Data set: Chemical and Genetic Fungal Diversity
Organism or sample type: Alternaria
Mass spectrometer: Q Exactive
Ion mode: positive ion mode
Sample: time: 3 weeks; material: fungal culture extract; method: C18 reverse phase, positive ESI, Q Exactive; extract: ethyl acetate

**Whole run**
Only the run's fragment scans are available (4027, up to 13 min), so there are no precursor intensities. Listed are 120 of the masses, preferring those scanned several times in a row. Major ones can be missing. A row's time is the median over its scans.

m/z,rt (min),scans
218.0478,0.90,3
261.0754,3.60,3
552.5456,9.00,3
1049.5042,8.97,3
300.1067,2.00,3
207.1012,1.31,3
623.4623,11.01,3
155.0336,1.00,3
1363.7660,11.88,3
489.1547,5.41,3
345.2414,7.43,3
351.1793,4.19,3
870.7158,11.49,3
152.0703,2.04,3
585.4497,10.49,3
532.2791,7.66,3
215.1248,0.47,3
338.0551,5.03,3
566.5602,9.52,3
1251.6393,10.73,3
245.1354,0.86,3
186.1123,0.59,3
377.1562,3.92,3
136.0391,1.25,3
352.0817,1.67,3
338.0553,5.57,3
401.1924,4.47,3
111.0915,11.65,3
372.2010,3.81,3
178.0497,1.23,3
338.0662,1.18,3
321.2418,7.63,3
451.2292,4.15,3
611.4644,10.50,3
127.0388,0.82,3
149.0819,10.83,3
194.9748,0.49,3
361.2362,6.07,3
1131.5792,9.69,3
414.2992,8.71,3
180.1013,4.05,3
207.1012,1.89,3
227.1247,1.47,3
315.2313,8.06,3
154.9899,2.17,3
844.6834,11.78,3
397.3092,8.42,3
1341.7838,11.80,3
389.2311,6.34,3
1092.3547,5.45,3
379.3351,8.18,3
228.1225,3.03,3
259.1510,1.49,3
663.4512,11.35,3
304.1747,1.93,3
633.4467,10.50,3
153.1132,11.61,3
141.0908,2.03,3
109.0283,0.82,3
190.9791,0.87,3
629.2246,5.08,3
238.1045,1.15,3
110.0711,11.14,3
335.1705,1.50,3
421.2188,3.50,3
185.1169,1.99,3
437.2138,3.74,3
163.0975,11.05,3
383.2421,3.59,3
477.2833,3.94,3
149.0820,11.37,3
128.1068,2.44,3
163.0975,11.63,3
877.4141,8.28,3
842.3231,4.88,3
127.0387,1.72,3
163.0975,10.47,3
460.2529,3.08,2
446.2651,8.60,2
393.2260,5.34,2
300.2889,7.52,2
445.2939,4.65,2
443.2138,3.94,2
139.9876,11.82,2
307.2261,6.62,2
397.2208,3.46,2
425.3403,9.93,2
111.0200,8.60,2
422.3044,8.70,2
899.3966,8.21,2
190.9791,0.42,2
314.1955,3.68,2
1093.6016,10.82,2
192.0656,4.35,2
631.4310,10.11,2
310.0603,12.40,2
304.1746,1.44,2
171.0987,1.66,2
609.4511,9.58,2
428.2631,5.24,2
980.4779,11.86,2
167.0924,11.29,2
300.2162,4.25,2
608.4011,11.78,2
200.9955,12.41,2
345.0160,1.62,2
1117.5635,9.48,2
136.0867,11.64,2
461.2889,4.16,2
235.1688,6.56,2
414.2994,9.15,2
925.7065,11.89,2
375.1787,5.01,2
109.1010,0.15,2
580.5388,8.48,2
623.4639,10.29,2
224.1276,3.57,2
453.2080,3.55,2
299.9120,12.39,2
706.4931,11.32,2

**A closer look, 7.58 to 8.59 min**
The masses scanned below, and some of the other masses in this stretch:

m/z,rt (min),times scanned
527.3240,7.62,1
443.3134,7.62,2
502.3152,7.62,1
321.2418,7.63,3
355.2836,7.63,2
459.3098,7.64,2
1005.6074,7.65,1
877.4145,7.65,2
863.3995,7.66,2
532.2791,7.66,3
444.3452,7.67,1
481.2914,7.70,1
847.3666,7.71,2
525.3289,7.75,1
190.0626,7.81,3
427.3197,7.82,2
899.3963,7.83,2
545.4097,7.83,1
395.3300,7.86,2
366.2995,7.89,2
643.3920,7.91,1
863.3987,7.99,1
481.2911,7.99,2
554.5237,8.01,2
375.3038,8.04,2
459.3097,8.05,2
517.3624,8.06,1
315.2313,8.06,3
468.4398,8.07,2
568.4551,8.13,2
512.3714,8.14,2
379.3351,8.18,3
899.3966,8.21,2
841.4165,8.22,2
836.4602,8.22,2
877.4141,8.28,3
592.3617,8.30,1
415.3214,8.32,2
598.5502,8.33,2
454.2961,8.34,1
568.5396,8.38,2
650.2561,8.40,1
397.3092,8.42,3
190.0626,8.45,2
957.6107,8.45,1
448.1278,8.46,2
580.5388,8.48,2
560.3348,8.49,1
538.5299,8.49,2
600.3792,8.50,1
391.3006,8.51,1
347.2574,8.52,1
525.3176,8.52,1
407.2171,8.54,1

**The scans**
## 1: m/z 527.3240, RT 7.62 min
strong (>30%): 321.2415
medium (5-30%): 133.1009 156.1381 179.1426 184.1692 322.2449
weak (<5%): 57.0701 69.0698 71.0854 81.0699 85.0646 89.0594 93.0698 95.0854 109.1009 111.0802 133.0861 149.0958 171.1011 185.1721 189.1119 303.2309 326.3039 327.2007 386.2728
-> Small ions: 156.1381 C9H18NO+, 133.1009 C10H13+.

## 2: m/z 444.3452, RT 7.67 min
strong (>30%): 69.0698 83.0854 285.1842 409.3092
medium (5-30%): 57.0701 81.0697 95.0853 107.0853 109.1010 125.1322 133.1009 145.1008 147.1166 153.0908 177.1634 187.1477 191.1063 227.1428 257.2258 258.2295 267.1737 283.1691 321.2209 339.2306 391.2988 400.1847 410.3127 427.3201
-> Ion C28H46NO3+, likely [M+NH4]+ of C28H42O3; structure open.
Possible structures for C28H42O3 [M+NH4]+ (probability):
(14alpha,22e)-14-hydroxyergosta-7,22-diene-3,6-dione, CC(C)C(C)C=CC(C)C1CCC2(O)C3=CC(=O)C4CC(=O)CCC4(C)C3CCC12C (10%)
not listed (90%)

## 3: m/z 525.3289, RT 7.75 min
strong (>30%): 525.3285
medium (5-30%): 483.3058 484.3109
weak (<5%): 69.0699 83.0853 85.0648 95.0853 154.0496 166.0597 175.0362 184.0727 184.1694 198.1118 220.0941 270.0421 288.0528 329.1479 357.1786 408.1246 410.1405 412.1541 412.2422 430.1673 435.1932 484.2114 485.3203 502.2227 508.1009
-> Small ions: 154.0496 C7H8NO3+, 95.0853 C7H11+, 85.0648 C5H9O+, 83.0853 C6H11+, 69.0699 C5H9+.

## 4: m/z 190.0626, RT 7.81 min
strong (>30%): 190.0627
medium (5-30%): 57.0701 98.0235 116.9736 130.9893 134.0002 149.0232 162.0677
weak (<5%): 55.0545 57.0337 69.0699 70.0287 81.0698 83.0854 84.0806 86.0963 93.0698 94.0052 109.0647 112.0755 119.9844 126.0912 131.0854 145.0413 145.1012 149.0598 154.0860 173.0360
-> Losses from the precursor: NH3 to 173.0360, CO to 162.0677, C4H8 to 134.0002, C3H9N to 130.9893. Ion C8H13ClNO2+, likely [M+H]+ of C8H12ClNO2; structure open.

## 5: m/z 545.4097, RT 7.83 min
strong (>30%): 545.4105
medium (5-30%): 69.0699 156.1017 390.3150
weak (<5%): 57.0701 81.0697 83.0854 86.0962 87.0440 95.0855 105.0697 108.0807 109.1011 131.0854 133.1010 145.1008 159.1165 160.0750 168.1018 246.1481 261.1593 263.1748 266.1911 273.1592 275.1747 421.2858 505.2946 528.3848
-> Losses from the precursor: NH3 to 528.3848. Small ions: 156.1017 C8H14NO2+, 108.0807 C7H10N+, 87.0440 C4H7O2+, 83.0854 C6H11+, 69.0699 C5H9+. Formula candidates: C36H53N2O2+, score 0.58. Top candidate: [M+H]+ of C36H52N2O2.

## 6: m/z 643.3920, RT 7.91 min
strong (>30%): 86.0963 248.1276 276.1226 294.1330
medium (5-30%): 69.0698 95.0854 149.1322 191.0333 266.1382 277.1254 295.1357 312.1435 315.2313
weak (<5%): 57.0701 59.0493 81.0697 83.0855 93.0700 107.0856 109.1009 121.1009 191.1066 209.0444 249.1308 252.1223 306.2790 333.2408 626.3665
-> Small ions: 149.1322 C11H17+, 95.0854 C7H11+, 86.0963 C5H12N+, 69.0698 C5H9+. Formula candidates: C31H55N4O10+, score 0.13; C36H55N2O8+, score 0.11.

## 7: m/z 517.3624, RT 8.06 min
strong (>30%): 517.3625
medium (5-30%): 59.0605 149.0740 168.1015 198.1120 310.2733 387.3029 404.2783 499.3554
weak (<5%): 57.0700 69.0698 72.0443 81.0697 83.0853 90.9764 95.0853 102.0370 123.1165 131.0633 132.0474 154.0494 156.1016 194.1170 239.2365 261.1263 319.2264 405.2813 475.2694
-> Tentative composition C30H49N2O5+.

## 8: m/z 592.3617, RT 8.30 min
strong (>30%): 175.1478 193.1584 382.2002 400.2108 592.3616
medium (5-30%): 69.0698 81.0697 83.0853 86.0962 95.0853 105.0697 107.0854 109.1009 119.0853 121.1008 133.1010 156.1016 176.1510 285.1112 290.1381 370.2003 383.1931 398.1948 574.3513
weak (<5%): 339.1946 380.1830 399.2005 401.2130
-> Tentative composition C36H50NO6+.

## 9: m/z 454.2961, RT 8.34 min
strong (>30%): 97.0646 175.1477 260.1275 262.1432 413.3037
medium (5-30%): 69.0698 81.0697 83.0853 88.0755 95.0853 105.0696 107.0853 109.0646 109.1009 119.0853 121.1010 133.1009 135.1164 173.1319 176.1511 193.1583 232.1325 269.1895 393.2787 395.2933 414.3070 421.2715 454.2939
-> Small ions: 119.0853 C9H11+, 97.0646 C6H9O+, 83.0853 C6H11+, 81.0697 C6H9+, 69.0698 C5H9+.

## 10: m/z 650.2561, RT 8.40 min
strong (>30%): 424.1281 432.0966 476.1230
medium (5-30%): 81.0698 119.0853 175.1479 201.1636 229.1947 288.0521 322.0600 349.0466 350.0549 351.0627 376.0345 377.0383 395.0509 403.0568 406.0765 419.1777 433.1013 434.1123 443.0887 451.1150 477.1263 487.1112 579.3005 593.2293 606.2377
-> Small ions: 119.0853 C9H11+, 81.0698 C6H9+.

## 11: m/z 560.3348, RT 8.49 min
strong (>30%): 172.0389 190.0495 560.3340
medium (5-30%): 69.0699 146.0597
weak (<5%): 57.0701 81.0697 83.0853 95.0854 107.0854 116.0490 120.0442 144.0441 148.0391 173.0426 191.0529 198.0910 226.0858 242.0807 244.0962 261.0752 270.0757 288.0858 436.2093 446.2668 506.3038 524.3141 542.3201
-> Small ions: 69.0699 C5H9+. Formula candidates: C35H46NO5+, score 0.22; C28H51NO8P+, score 0.08.

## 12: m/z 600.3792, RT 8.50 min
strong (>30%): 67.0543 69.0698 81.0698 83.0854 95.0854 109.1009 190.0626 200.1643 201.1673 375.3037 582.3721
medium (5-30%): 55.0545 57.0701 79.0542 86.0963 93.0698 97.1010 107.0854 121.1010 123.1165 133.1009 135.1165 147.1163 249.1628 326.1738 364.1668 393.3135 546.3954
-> Small ions: 95.0854 C7H11+, 83.0854 C6H11+, 81.0698 C6H9+, 69.0698 C5H9+, 67.0543 C5H7+. Formula candidates: C37H50N3O4+, score 0.27.

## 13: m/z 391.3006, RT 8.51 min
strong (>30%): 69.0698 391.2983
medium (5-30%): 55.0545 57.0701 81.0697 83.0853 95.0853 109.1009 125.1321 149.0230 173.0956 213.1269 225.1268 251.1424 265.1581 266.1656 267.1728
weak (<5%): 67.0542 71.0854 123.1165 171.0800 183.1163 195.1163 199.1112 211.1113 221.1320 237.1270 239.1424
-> Small ions: 109.1009 C8H13+, 83.0853 C6H11+, 81.0697 C6H9+, 69.0698 C5H9+, 57.0701 C4H9+.

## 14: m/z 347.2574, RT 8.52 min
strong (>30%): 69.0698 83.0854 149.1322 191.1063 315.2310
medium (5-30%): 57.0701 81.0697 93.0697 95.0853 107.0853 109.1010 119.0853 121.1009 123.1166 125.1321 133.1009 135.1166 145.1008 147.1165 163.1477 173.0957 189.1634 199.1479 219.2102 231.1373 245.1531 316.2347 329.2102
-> Losses from the precursor: CH4O to 315.2310. Ion C22H35O3+, likely [M+H]+ of C22H34O3; structure open.
Possible structures for C22H34O3 [M+H]+ (probability):
Volemolide, COC12CCC3(C)C(CCC3C(C)C=CC(C)C(C)C)C1=CC(=O)O2 (43%)
COC(=O)C1=CC(=O)CCC2(C)C1CCC2C(C)C=CC(C)C(C)C (6%)
Demethylincisterol A5, CC(=CC(C)C1CCC2C3=CC(=O)OC3(O)CCC21C)C(C)C(C)C (4%)
not listed (47%)

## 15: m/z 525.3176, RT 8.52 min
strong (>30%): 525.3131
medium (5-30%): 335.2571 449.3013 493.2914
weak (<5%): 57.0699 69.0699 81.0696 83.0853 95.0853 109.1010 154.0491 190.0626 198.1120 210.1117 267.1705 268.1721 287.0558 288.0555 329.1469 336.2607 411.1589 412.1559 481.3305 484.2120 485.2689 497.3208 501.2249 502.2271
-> Losses from the precursor: CH4O to 493.2914. Small ions: 109.1010 C8H13+, 95.0853 C7H11+, 83.0853 C6H11+, 81.0696 C6H9+, 69.0699 C5H9+.

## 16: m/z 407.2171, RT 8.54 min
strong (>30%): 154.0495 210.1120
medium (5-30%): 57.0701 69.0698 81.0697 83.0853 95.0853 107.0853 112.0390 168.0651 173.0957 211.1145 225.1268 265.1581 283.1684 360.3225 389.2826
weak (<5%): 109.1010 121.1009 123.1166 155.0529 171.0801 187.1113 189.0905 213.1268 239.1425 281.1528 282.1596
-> Small ions: 168.0651 C8H10NO3+, 154.0495 C7H8NO3+, 95.0853 C7H11+, 83.0853 C6H11+, 69.0698 C5H9+. Formula candidates: C21H31N2O6+, score 0.41.

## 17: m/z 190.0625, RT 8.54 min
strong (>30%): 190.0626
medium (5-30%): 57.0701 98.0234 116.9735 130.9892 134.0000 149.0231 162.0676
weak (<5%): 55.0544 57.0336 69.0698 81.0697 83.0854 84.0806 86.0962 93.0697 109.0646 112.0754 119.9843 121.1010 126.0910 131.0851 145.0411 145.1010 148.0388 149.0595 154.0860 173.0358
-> Losses from the precursor: NH3 to 173.0358, CO to 162.0676, C4H8 to 134.0000, C3H9N to 130.9892. Ion C8H13ClNO2+, likely [M+H]+ of C8H12ClNO2; structure open.

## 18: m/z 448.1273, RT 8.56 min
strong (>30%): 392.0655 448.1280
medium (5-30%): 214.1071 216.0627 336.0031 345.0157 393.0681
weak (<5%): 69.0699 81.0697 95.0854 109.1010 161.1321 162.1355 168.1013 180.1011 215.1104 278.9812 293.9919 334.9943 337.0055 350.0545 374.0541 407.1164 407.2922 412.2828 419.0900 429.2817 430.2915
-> Reads as metal adduct ion.

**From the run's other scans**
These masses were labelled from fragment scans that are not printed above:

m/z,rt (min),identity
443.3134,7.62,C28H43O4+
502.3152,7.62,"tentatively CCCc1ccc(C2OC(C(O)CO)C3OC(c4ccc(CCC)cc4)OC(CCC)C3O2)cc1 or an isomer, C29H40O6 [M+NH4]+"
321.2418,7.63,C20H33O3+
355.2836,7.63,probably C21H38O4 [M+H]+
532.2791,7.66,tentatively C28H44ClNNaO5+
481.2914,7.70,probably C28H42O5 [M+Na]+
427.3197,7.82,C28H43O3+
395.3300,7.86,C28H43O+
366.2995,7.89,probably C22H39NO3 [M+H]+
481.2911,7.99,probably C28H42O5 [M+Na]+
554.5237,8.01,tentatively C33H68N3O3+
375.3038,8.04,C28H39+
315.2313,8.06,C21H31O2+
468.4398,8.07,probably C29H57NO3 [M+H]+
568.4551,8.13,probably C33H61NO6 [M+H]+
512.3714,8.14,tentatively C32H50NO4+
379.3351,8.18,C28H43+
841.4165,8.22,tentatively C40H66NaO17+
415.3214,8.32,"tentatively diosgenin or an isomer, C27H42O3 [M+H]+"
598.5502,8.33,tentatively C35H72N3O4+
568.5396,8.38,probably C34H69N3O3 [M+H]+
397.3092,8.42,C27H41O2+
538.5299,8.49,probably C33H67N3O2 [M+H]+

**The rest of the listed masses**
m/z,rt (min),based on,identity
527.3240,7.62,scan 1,not assigned
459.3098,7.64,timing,probably [M+H]+ of the molecule that gives 481.2914 (C28H42O5)
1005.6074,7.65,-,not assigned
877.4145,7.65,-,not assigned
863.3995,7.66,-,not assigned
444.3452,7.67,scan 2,probably C28H42O3 [M+NH4]+
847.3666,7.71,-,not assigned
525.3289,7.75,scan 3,not assigned
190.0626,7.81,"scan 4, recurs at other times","probably C8H12ClNO2 [M+H]+ (perhaps background, or a peak's tail)"
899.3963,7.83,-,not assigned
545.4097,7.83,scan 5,not assigned
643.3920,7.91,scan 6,not assigned
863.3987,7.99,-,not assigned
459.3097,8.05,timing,probably [M+H]+ of the molecule that gives 481.2911 (C28H42O5)
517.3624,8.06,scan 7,tentatively C30H49N2O5+
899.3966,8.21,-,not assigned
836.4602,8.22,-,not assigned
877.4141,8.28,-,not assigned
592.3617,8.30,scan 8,tentatively C36H50NO6+
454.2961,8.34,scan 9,not assigned
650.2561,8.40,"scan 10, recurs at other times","not assigned (perhaps background, or a peak's tail)"
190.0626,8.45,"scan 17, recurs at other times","probably C8H12ClNO2 [M+H]+ (perhaps background, or a peak's tail)"
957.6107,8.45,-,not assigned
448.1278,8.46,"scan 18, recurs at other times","probably a metal adduct ion (perhaps background, or a peak's tail)"
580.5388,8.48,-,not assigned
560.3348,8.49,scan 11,not assigned
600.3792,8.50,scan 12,not assigned
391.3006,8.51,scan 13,not assigned
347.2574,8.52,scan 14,probably C22H34O3 [M+H]+
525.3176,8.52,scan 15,not assigned
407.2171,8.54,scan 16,not assigned

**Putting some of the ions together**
- At 7.70 min, 2 masses probably come from one molecule, C28H42O5: 481.2914 [M+Na]+ and 459.3098 [M+H]+.
- At 7.99 min, 2 masses probably come from one molecule, C28H42O5: 481.2911 [M+Na]+ and 459.3097 [M+H]+.